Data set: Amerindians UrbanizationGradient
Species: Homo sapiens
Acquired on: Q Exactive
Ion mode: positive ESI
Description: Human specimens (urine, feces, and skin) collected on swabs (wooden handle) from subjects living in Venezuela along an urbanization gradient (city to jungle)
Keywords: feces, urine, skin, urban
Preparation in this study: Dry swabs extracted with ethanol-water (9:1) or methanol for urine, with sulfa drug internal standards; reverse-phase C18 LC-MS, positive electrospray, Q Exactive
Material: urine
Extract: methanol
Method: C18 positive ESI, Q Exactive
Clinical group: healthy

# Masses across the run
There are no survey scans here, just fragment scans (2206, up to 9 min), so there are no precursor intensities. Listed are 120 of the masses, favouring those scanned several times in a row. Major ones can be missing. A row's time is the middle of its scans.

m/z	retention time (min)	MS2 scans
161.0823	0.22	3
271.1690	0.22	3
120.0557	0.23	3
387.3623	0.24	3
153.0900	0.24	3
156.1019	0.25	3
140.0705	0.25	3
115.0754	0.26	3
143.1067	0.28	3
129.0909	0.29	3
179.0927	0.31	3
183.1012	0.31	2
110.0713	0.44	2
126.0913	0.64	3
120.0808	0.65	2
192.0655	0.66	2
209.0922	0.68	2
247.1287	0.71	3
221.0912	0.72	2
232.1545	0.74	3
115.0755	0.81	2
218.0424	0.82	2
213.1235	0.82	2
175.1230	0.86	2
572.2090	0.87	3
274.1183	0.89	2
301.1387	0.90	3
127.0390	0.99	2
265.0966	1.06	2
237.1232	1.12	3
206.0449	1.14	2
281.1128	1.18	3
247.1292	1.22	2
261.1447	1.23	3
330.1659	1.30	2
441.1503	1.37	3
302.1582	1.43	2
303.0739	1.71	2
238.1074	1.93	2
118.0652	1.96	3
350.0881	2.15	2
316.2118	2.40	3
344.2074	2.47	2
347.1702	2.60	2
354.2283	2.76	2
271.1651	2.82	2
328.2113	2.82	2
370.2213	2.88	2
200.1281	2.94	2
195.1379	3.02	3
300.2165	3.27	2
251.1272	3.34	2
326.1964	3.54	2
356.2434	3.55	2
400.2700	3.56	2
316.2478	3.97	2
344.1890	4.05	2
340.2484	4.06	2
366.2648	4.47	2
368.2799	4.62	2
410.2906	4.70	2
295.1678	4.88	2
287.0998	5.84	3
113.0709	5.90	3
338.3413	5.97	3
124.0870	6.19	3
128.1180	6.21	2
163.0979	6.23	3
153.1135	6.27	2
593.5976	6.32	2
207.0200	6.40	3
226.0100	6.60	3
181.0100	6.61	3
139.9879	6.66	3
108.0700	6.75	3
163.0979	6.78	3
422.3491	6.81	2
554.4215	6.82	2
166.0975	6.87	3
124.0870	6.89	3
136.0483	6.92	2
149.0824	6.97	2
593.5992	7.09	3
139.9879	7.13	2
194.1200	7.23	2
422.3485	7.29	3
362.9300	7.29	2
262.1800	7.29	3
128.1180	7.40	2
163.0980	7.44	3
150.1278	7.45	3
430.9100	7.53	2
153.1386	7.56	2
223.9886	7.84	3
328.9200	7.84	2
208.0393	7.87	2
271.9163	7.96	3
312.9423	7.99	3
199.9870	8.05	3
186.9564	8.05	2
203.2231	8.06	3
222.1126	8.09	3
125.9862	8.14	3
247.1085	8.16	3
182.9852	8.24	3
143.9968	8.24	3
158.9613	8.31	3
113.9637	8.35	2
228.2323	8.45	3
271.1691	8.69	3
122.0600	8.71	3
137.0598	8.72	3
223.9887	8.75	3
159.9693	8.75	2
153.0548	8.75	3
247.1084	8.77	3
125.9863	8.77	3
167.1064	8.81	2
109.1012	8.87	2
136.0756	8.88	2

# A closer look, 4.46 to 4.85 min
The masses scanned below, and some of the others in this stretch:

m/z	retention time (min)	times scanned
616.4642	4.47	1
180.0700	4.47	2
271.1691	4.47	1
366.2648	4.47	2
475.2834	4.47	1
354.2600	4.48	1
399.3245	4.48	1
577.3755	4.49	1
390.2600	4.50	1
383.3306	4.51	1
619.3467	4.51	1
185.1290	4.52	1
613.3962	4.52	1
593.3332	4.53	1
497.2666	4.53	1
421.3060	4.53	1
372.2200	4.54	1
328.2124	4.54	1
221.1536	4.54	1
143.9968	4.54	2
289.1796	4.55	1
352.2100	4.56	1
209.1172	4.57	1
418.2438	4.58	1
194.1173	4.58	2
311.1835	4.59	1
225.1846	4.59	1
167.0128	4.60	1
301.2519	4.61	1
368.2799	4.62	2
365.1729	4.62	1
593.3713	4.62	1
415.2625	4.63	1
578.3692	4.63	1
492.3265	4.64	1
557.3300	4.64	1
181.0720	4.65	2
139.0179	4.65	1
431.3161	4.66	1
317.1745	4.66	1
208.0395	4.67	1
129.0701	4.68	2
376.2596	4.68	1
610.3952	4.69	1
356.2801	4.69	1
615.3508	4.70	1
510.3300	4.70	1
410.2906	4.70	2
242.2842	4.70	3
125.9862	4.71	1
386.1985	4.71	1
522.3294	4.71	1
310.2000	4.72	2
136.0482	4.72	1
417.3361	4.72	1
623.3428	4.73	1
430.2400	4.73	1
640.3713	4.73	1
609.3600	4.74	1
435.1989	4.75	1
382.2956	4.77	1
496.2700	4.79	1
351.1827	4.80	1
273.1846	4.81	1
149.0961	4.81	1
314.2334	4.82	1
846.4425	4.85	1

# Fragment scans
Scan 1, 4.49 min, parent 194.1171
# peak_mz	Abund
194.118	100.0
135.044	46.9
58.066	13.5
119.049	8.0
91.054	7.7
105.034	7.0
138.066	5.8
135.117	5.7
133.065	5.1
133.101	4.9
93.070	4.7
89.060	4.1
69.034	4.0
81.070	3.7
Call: The ion is C11H16NO2+. (p = 0.99).
Peaks:
  58.066 C3H8N+
  69.034 C4H5O+
  81.070 C6H9+
  91.054 C7H7+
  93.070 C7H9+
  105.034 C7H5O+
  119.049 C8H7O+
  133.065 C9H9O+
  133.101 C10H13+
  135.044 C8H7O2+
  135.117 C10H15+
  194.118 C11H16NO2+ (precursor)

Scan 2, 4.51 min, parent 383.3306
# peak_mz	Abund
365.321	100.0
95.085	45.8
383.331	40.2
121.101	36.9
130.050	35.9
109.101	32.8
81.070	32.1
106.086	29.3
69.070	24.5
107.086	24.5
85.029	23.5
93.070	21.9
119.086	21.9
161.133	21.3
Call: The ion is C27H43O+. (p = 1.00). Likely class: Steroids and steroid derivatives.
Peaks:
  69.070 C5H9+
  81.070 C6H9+
  93.070 C7H9+
  95.085 C7H11+
  107.086 C8H11+
  109.101 C8H13+
  119.086 C9H11+
  121.101 C9H13+
  161.133 C12H17+
  365.321 C27H41+
  383.331 C27H43O+ (precursor)

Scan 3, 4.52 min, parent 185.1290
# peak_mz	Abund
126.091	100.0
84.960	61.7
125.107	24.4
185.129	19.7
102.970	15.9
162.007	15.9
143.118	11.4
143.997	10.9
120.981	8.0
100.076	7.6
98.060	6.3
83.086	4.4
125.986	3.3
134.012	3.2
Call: Likely formula C9H16N2O2 ([M+H]+, ion C9H17N2O2+). (p = 0.93).
Peaks:
  83.086 C6H11+
  98.060 C5H8NO+
  100.076 C5H10NO+
  125.107 C7H13N2+
  126.091 C7H12NO+
  143.118 C7H15N2O+
  185.129 C9H17N2O2+ (precursor)
Ranked candidates for C9H16N2O2 [M+H]+:
  N-[3-(2-oxopyrrolidin-1-yl)propyl]acetamide, CC(=O)NCCCN1CCCC1=O, p=0.49
  none of these, p=0.51

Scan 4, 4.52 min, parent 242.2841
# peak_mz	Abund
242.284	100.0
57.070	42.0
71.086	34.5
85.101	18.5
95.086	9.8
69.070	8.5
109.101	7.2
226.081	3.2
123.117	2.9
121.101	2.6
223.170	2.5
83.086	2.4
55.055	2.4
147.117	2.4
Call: The ion is C16H36N+. (p = 1.00). Likely class: Organonitrogen compounds.
Peaks:
  55.055 C4H7+
  57.070 C4H9+
  69.070 C5H9+
  71.086 C5H11+
  83.086 C6H11+
  85.101 C6H13+
  242.284 C16H36N+ (precursor)

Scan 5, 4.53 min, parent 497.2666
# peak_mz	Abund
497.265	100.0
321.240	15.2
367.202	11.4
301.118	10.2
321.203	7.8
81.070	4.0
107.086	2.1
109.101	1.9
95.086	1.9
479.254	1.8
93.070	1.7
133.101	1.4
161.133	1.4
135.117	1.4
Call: Likely formula C23H42N2O6S ([M+Na]+, ion C23H42N2NaO6S+). Another ion of the same compound would help confirm this. (p = 0.78).
Peaks:
  81.070 C6H9+
  93.070 C7H9+
  95.086 C7H11+
  107.086 C8H11+
  109.101 C8H13+
  133.101 C10H13+
  135.117 C10H15+
  161.133 C12H17+
  301.118 C11H22N2NaO4S+
  367.202 C17H32N2NaO3S+
  479.254 C23H40N2NaO5S+
  497.265 C23H42N2NaO6S+ (precursor)

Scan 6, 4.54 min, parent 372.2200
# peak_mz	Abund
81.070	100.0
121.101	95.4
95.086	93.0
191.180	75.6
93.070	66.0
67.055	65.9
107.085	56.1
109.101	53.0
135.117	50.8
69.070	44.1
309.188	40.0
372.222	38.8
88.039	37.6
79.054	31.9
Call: The ion is C19H34NO4S+. (p = 0.96).
Peaks:
  67.055 C5H7+
  69.070 C5H9+
  79.054 C6H7+
  81.070 C6H9+
  88.039 C3H6NO2+
  93.070 C7H9+
  95.086 C7H11+
  107.085 C8H11+
  109.101 C8H13+
  121.101 C9H13+
  135.117 C10H15+
  191.180 C14H23+
  309.188 C18H29O2S+
  372.222 C19H34NO4S+ (precursor)

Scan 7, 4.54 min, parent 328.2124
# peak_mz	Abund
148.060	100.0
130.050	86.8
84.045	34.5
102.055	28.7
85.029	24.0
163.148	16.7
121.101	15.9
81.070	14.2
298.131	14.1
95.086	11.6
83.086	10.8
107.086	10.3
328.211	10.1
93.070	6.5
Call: The ion is C17H30NO5+. (p = 0.99). Likely class: Carboxylic acids and derivatives.
Peaks:
  81.070 C6H9+
  83.086 C6H11+
  84.045 C4H6NO+
  85.029 C4H5O2+
  93.070 C7H9+
  95.086 C7H11+
  102.055 C4H8NO2+
  107.086 C8H11+
  121.101 C9H13+
  130.050 C5H8NO3+
  148.060 C5H10NO4+
  163.148 C12H19+
  328.211 C17H30NO5+ (precursor)

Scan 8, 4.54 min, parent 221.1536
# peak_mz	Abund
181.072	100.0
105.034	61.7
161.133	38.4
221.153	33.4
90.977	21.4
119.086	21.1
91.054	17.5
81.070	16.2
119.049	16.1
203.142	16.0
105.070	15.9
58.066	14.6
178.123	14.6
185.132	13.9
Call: Likely formula C14H20O2 ([M+H]+, ion C14H21O2+). (p = 0.75).
Peaks:
  81.070 C6H9+
  91.054 C7H7+
  105.034 C7H5O+
  105.070 C8H9+
  119.049 C8H7O+
  119.086 C9H11+
  161.133 C12H17+
  185.132 C14H17+
  203.142 C14H19O+
  221.153 C14H21O2+ (precursor)

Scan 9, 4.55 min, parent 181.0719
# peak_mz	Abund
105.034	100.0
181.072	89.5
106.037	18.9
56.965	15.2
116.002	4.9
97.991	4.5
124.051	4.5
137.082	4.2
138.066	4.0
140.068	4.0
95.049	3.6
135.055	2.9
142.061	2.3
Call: The ion is C7H9N4O2+.

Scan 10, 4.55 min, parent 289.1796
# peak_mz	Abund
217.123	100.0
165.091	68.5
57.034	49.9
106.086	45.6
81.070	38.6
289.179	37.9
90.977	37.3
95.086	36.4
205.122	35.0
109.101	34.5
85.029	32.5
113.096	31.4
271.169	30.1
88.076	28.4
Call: The ion is C18H25O3+. (p = 0.97).
Peaks:
  57.034 C3H5O+
  81.070 C6H9+
  85.029 C4H5O2+
  95.086 C7H11+
  109.101 C8H13+
  113.096 C7H13O+
  165.091 C10H13O2+
  205.122 C13H17O2+
  217.123 C14H17O2+
  271.169 C18H23O2+
  289.179 C18H25O3+ (precursor)

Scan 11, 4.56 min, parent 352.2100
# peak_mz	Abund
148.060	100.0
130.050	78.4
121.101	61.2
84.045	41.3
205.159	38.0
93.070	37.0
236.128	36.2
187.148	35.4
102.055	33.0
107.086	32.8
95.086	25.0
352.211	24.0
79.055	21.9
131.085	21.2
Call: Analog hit: FA 16:3 amide of glutamic acid | [M+H]+ | delta -28.0313 | -C2H4. Ion C19H30NO5+, neutral C19H29NO5. Suggests C2H4 fewer (chain two carbons shorter). The link is tentative.
Peaks:
  79.055 C6H7+
  84.045 C4H6NO+
  93.070 C7H9+
  95.086 C7H11+
  102.055 C4H8NO2+
  107.086 C8H11+
  121.101 C9H13+
  130.050 C5H8NO3+
  131.085 C10H11+
  148.060 C5H10NO4+
  187.148 C14H19+
  205.159 C14H21O+
  352.211 C19H30NO5+ (precursor)

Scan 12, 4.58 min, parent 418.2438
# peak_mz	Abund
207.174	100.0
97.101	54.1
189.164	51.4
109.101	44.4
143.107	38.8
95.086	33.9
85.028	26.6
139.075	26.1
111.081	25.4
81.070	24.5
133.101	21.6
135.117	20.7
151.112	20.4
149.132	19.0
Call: Likely formula C20H32O8 ([M+NH4]+, ion C20H36NO8+). (p = 0.95).
Peaks:
  81.070 C6H9+
  85.028 C4H5O2+
  95.086 C7H11+
  97.101 C7H13+
  109.101 C8H13+
  111.081 C7H11O+
  133.101 C10H13+
  135.117 C10H15+
  139.075 C8H11O2+
  143.107 C8H15O2+
  149.132 C11H17+
  151.112 C10H15O+
  189.164 C14H21+
  207.174 C14H23O+

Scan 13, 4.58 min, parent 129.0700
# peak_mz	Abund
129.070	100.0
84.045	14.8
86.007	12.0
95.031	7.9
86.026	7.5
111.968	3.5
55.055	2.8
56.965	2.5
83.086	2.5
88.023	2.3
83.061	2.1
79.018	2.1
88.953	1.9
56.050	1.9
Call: Ion formula probably C10H9+.

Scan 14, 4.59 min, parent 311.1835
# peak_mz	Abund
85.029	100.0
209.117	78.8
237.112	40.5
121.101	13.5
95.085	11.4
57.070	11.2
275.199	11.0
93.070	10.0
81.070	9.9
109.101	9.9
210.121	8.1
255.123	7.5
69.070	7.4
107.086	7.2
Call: Likely formula C17H26O5 ([M+H]+, ion C17H27O5+). A better scan would help confirm this. (p = 0.74).
Peaks:
  57.070 C4H9+
  69.070 C5H9+
  81.070 C6H9+
  85.029 C4H5O2+
  93.070 C7H9+
  95.085 C7H11+
  107.086 C8H11+
  109.101 C8H13+
  121.101 C9H13+
  209.117 C12H17O3+
  237.112 C13H17O4+
  255.123 C13H19O5+

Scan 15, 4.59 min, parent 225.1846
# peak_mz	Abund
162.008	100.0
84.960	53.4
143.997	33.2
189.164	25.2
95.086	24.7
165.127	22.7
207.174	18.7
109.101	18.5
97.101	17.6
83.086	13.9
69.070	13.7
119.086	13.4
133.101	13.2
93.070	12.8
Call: Ion formula probably C14H25O2+. The call may need more than this one scan. (p = 0.80).
Peaks:
  69.070 C5H9+
  83.086 C6H11+
  93.070 C7H9+
  95.086 C7H11+
  97.101 C7H13+
  109.101 C8H13+
  119.086 C9H11+
  165.127 C11H17O+
  189.164 C14H21+
  207.174 C14H23O+

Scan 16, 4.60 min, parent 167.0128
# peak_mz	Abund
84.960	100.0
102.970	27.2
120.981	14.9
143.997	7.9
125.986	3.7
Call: Reads as inorganic or metal-containing ion. (p = 0.80)

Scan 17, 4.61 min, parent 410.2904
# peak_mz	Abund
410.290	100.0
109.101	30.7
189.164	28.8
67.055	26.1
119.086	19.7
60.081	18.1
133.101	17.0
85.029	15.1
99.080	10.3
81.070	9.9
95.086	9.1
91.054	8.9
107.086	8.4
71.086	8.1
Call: acylcarnitine; CAR 16:3;O; C23H39NO5; [M+H]+.
Peaks:
  60.081 C3H10N+
  67.055 C5H7+
  71.086 C5H11+
  81.070 C6H9+
  85.029 C4H5O2+
  91.054 C7H7+
  95.086 C7H11+
  99.080 C6H11O+
  107.086 C8H11+
  109.101 C8H13+
  119.086 C9H11+
  133.101 C10H13+
  189.164 C14H21+
  410.290 C23H40NO5+ (precursor)

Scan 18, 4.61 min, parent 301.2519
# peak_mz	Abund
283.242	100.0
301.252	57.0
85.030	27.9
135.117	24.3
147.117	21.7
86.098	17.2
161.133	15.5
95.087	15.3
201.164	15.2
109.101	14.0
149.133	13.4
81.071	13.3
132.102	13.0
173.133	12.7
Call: Losses from the precursor: H2O to 283.242. Small ions: 173.133 C13H17+, 161.133 C12H17+, 149.133 C11H17+, 147.117 C11H15+, 135.117 C10H15+, 109.101 C8H13+.

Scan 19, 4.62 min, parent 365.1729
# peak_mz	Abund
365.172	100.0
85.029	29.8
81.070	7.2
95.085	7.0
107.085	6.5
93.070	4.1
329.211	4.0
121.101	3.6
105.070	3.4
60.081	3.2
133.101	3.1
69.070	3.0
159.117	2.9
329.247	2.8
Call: Small ions: 159.117 C12H15+, 133.101 C10H13+, 121.101 C9H13+, 107.085 C8H11+, 105.070 C8H9+, 95.085 C7H11+, 93.070 C7H9+, 85.029 C4H5O2+, 81.070 C6H9+, 69.070 C5H9+, 60.081 C3H10N+. Commonly read as 85.029 (the acylcarnitine marker), though other structures fit.

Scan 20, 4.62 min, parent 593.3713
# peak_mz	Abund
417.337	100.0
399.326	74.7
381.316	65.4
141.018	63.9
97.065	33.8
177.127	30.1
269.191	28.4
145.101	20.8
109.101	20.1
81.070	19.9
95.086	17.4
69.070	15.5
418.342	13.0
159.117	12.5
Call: Likely formula C33H52O9 ([M+H]+, ion C33H53O9+). (p = 0.95). Likely class: Steroids and steroid derivatives.
Peaks:
  69.070 C5H9+
  81.070 C6H9+
  95.086 C7H11+
  97.065 C6H9O+
  109.101 C8H13+
  141.018 C6H5O4+
  145.101 C11H13+
  159.117 C12H15+
  177.127 C12H17O+
  269.191 C19H25O+
  381.316 C27H41O+
  399.326 C27H43O2+
  417.337 C27H45O3+

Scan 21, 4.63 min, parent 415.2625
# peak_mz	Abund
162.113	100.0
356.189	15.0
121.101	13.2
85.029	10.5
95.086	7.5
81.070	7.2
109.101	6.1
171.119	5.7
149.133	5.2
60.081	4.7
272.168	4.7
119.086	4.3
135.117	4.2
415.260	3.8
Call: Formula candidates: C21H39N2O4S+, score 0.39. Losses from the precursor: C3H9N to 356.189. Small ions: 162.113 C7H16NO3+, 149.133 C11H17+, 121.101 C9H13+, 109.101 C8H13+, 95.086 C7H11+, 85.029 C4H5O2+, 81.070 C6H9+.

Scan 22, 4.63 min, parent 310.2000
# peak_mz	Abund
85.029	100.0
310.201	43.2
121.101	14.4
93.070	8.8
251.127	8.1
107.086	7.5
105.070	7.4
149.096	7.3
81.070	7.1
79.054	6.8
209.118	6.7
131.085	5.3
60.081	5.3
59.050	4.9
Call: Level 3: CAR 10:3 | C17H27NO4 | [M+H]+.
Peaks:
  59.050 C3H7O+
  60.081 C3H10N+
  79.054 C6H7+
  81.070 C6H9+
  85.029 C4H5O2+
  93.070 C7H9+
  105.070 C8H9+
  107.086 C8H11+
  121.101 C9H13+
  131.085 C10H11+
  149.096 C10H13O+
  209.118 C12H17O3+
  251.127 C14H19O4+
  310.201 C17H28NO4+ (precursor)

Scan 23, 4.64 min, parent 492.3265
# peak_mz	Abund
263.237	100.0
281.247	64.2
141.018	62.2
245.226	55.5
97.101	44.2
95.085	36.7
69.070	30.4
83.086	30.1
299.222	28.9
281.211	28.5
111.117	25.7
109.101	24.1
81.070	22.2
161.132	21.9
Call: Formula candidates: C25H51NO4PS+, score 0.08. Small ions: 161.132 C12H17+, 111.117 C8H15+, 109.101 C8H13+, 97.101 C7H13+, 95.085 C7H11+, 83.086 C6H11+, 81.070 C6H9+, 69.070 C5H9+.

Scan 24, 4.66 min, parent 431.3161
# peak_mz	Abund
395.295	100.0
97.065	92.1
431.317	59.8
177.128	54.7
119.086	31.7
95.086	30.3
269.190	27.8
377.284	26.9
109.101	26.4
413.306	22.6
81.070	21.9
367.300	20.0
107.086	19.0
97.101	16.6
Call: Level 3: C27H42O4 | [M+H]+ | CC(CCCC(C)C1CCC2C3C(O)CC4=CC(=O)CCC4(C)C3CCC12C)C(=O)O or isomer Could also be CC(CCCC(C)C1CCC2C3C(O)C=C4CC(=O)CCC4(C)C3CCC12C)C(=O)O. (Steroids and steroid derivatives).
Peaks:
  81.070 C6H9+
  95.086 C7H11+
  97.065 C6H9O+
  107.086 C8H11+
  109.101 C8H13+
  119.086 C9H11+
  177.128 C12H17O+
  269.190 C19H25O+
  367.300 C26H39O+
  377.284 C27H37O+
  395.295 C27H39O2+
  413.306 C27H41O3+
  431.317 C27H43O4+ (precursor)

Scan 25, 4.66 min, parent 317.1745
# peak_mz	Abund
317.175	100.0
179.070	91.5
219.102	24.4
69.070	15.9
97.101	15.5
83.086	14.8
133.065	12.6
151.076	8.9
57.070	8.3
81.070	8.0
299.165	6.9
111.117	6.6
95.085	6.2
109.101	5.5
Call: The ion is C19H25O4+. (p = 0.99).
Peaks:
  57.070 C4H9+
  69.070 C5H9+
  81.070 C6H9+
  83.086 C6H11+
  95.085 C7H11+
  97.101 C7H13+
  109.101 C8H13+
  111.117 C8H15+
  133.065 C9H9O+
  151.076 C9H11O2+
  179.070 C10H11O3+
  219.102 C13H15O3+
  299.165 C19H23O3+
  317.175 C19H25O4+ (precursor)

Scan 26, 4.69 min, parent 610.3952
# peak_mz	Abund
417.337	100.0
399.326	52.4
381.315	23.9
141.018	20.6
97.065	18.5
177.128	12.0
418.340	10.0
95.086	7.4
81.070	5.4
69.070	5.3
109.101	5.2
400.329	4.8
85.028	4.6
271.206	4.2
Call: Likely formula C33H52O9 ([M+NH4]+, ion C33H56NO9+). (p = 0.99). Likely class: Steroids and steroid derivatives.
Peaks:
  69.070 C5H9+
  81.070 C6H9+
  85.028 C4H5O2+
  95.086 C7H11+
  97.065 C6H9O+
  109.101 C8H13+
  141.018 C6H5O4+
  177.128 C12H17O+
  271.206 C19H27O+
  381.315 C27H41O+
  399.326 C27H43O2+
  417.337 C27H45O3+

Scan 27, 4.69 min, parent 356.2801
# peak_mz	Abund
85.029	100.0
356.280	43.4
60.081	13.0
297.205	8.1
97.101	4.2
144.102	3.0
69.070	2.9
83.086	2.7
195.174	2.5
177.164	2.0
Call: [M+H]+ of CAR 13:1, C20H37NO4 (rule-based lipid annotation). The chain is known only by its carbons and double bonds.
Peaks:
  60.081 C3H10N+
  85.029 C4H5O2+
  97.101 C7H13+
  297.205 C17H29O4+
  356.280 C20H38NO4+ (precursor)

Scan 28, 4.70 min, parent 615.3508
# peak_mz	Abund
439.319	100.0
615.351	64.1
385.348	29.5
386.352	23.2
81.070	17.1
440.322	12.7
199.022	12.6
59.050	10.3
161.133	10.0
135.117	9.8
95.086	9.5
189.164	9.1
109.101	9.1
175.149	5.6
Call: Appears at about the same time as scan 26, and together they fit one molecule, C33H52O9, as [M+NH4]+ there and [M+Na]+ here. [M+Na]+ of C33H52O9; a weak lead is C=C1CCC(O)CC1=CC=C1CCCC2(C)C1CCC2C(C)CCC(OC1OC(C(=O)O)C(O)C(O)C1O)C(C)(C)O or something close to it. (p = 0.50).
Peaks:
  59.050 C3H7O+
  81.070 C6H9+
  95.086 C7H11+
  109.101 C8H13+
  135.117 C10H15+
  161.133 C12H17+
  175.149 C13H19+
  189.164 C14H21+
  199.022 C6H8NaO6+
  385.348 C27H45O+
  439.319 C27H44NaO3+
  615.351 C33H52NaO9+ (precursor)
Ranked candidates for C33H52O9 [M+Na]+:
  C=C1CCC(O)CC1=CC=C1CCCC2(C)C1CCC2C(C)CCC(OC1OC(C(=O)O)C(O)C(O)C1O)C(C)(C)O, p=0.34
  none of these, p=0.66

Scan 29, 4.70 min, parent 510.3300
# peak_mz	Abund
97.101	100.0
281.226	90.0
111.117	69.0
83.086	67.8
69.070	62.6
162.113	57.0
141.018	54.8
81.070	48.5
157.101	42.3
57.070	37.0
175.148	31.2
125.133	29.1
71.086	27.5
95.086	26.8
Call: Ion formula probably C24H48NO10+. A better scan would help confirm this. (p = 0.55).
Peaks:
  57.070 C4H9+
  69.070 C5H9+
  71.086 C5H11+
  81.070 C6H9+
  83.086 C6H11+
  95.086 C7H11+
  97.101 C7H13+
  111.117 C8H15+
  125.133 C9H17+
  141.018 C6H5O4+
  157.101 C12H13+
  162.113 C7H16NO3+
  175.148 C13H19+

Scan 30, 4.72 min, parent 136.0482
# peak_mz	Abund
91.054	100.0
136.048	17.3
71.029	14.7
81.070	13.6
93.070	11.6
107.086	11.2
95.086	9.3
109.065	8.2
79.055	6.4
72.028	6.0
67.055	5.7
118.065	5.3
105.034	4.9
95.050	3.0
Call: Small ions: 81.070 C6H9+, 67.055 C5H7+.

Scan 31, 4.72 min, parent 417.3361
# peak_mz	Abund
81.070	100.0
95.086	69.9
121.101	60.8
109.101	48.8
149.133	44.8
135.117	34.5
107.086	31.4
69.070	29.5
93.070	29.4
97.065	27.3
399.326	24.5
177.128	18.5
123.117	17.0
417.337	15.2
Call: The ion is C27H45O3+. (p = 1.00).
Peaks:
  69.070 C5H9+
  81.070 C6H9+
  93.070 C7H9+
  95.086 C7H11+
  97.065 C6H9O+
  107.086 C8H11+
  109.101 C8H13+
  121.101 C9H13+
  123.117 C9H15+
  135.117 C10H15+
  149.133 C11H17+
  177.128 C12H17O+
  399.326 C27H43O2+
  417.337 C27H45O3+ (precursor)

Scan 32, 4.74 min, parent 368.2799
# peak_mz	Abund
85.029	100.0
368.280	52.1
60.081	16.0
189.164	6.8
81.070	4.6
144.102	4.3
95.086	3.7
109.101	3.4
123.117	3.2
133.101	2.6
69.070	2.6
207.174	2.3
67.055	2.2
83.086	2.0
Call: acylcarnitine; CAR 14:2; C21H37NO4; [M+H]+. The chain is known only by its carbons and double bonds.
Peaks:
  60.081 C3H10N+
  81.070 C6H9+
  85.029 C4H5O2+
  144.102 C7H14NO2+
  189.164 C14H21+
  368.280 C21H38NO4+ (precursor)

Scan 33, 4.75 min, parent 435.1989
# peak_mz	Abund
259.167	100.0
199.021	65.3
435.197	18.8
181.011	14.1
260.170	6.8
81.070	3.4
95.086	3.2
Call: Likely formula C21H32O8 ([M+Na]+, ion C21H32NaO8+). (p = 0.97).
Peaks:
  181.011 C6H6NaO5+
  199.021 C6H8NaO6+
  259.167 C15H24NaO2+
  435.197 C21H32NaO8+ (precursor)

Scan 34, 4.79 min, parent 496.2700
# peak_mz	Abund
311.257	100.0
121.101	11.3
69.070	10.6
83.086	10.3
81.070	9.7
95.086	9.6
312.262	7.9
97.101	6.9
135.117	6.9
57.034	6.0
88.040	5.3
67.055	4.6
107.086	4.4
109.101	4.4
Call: The ion is C22H43NO9P+. (p = 1.00). Likely class: Glycerophospholipids.
Peaks:
  57.034 C3H5O+
  67.055 C5H7+
  69.070 C5H9+
  81.070 C6H9+
  83.086 C6H11+
  88.040 C3H6NO2+
  95.086 C7H11+
  97.101 C7H13+
  107.086 C8H11+
  109.101 C8H13+
  121.101 C9H13+
  135.117 C10H15+
  311.257 C19H35O3+

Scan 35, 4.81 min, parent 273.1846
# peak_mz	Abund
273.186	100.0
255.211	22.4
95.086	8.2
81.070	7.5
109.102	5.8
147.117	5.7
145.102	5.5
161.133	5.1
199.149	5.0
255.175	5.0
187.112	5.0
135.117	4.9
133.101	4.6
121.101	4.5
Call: Ion formula probably C18H25O2+. (p = 0.82).
Peaks:
  81.070 C6H9+
  95.086 C7H11+
  109.102 C8H13+
  121.101 C9H13+
  133.101 C10H13+
  135.117 C10H15+
  145.102 C11H13+
  147.117 C11H15+
  161.133 C12H17+
  187.112 C13H15O+
  199.149 C15H19+
  255.175 C18H23O+
  273.186 C18H25O2+ (precursor)

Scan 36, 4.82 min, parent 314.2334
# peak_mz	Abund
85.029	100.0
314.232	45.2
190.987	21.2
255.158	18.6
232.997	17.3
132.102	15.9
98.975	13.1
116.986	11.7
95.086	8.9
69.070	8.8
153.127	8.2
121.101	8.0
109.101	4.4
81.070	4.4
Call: acylcarnitine; CAR 10:1; C17H31NO4; [M+H]+.
Peaks:
  69.070 C5H9+
  81.070 C6H9+
  85.029 C4H5O2+
  95.086 C7H11+
  109.101 C8H13+
  121.101 C9H13+
  132.102 C6H14NO2+
  153.127 C10H17O+
  255.158 C14H23O4+
  314.232 C17H32NO4+ (precursor)

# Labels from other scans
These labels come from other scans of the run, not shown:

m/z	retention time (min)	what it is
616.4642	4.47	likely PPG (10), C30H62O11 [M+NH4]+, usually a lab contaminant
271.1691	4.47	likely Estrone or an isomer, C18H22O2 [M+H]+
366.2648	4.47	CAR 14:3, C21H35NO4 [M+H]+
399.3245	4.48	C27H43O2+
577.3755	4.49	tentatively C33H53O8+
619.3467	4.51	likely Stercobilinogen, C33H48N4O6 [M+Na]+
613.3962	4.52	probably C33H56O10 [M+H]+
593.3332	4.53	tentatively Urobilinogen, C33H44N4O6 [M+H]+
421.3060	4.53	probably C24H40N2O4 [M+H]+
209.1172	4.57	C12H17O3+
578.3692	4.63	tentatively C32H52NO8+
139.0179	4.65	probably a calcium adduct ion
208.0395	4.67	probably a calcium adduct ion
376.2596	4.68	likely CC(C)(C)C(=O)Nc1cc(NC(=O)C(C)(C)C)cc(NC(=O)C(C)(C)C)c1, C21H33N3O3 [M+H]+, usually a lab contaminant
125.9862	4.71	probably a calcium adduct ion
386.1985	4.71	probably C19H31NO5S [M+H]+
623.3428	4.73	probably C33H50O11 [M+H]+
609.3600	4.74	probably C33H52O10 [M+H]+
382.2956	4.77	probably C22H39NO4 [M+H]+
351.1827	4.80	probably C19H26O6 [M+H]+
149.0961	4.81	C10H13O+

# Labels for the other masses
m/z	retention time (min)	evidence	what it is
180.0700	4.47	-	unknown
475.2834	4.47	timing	probably [M+H]+ of the molecule that gives 497.2666 (C23H42N2O6S)
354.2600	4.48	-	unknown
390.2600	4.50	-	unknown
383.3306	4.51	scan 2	C27H43O+
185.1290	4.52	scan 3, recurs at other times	probably C9H16N2O2 [M+H]+ (perhaps background, or a peak's tail)
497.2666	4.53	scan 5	probably C23H42N2O6S [M+Na]+
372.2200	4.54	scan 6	C19H34NO4S+
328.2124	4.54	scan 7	C17H30NO5+
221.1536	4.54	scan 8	probably C14H20O2 [M+H]+
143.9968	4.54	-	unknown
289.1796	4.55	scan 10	C18H25O3+
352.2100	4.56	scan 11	probably C19H29NO5 [M+H]+
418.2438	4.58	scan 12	probably C20H32O8 [M+NH4]+
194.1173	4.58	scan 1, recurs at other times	C11H16NO2+ (perhaps background, or a peak's tail)
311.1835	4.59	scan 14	probably C17H26O5 [M+H]+
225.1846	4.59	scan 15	tentatively C14H25O2+
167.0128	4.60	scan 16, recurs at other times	probably an inorganic or metal-containing ion (perhaps background, or a peak's tail)
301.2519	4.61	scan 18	unknown
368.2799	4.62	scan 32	CAR 14:2, C21H37NO4 [M+H]+
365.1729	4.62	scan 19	unknown
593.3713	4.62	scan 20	probably C33H52O9 [M+H]+
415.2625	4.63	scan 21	unknown
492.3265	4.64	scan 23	unknown
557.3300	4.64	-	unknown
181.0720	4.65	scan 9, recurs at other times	probably C7H9N4O2+ (perhaps background, or a peak's tail)
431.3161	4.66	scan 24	tentatively CC(CCCC(C)C1CCC2C3C(O)CC4=CC(=O)CCC4(C)C3CCC12C)C(=O)O or an isomer, C27H42O4 [M+H]+
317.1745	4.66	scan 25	C19H25O4+
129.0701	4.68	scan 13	tentatively C10H9+
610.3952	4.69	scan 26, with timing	probably [M+NH4]+ of the molecule that gives 615.3508 (C33H52O9)
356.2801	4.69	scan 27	CAR 13:1, C20H37NO4 [M+H]+
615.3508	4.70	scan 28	tentatively C=C1CCC(O)CC1=CC=C1CCCC2(C)C1CCC2C(C)CCC(OC1OC(C(=O)O)C(O)C(O)C1O)C(C)(C)O or an isomer, C33H52O9 [M+Na]+
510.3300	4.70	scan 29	tentatively C24H48NO10+
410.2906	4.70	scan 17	CAR 16:3;O, C23H39NO5 [M+H]+
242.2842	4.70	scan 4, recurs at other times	C16H36N+ (perhaps background, or a peak's tail)
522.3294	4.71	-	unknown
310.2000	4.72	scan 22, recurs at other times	CAR 10:3, C17H27NO4 [M+H]+ (perhaps background, or a peak's tail)
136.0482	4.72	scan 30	unknown
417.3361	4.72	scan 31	C27H45O3+
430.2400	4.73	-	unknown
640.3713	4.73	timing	probably [M+NH4]+ of the molecule that gives 623.3428 (C33H50O11)
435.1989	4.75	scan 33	probably C21H32O8 [M+Na]+
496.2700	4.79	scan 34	C22H43NO9P+
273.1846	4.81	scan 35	tentatively C18H25O2+
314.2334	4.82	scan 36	CAR 10:1, C17H31NO4 [M+H]+
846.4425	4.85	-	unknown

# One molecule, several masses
- At 4.53 min, 2 masses probably come from one molecule, C23H42N2O6S: 497.2666 [M+Na]+ and 475.2834 [M+H]+.
- At 4.70 min, 2 masses probably come from one molecule, tentatively C=C1CCC(O)CC1=CC=C1CCCC2(C)C1CCC2C(C)CCC(OC1OC(C(=O)O)C(O)C(O)C1O)C(C)(C)O or an isomer (C33H52O9): 615.3508 [M+Na]+ and 610.3952 [M+NH4]+.
- At 4.73 min, 2 masses probably come from one molecule, C33H50O11: 623.3428 [M+H]+ and 640.3713 [M+NH4]+.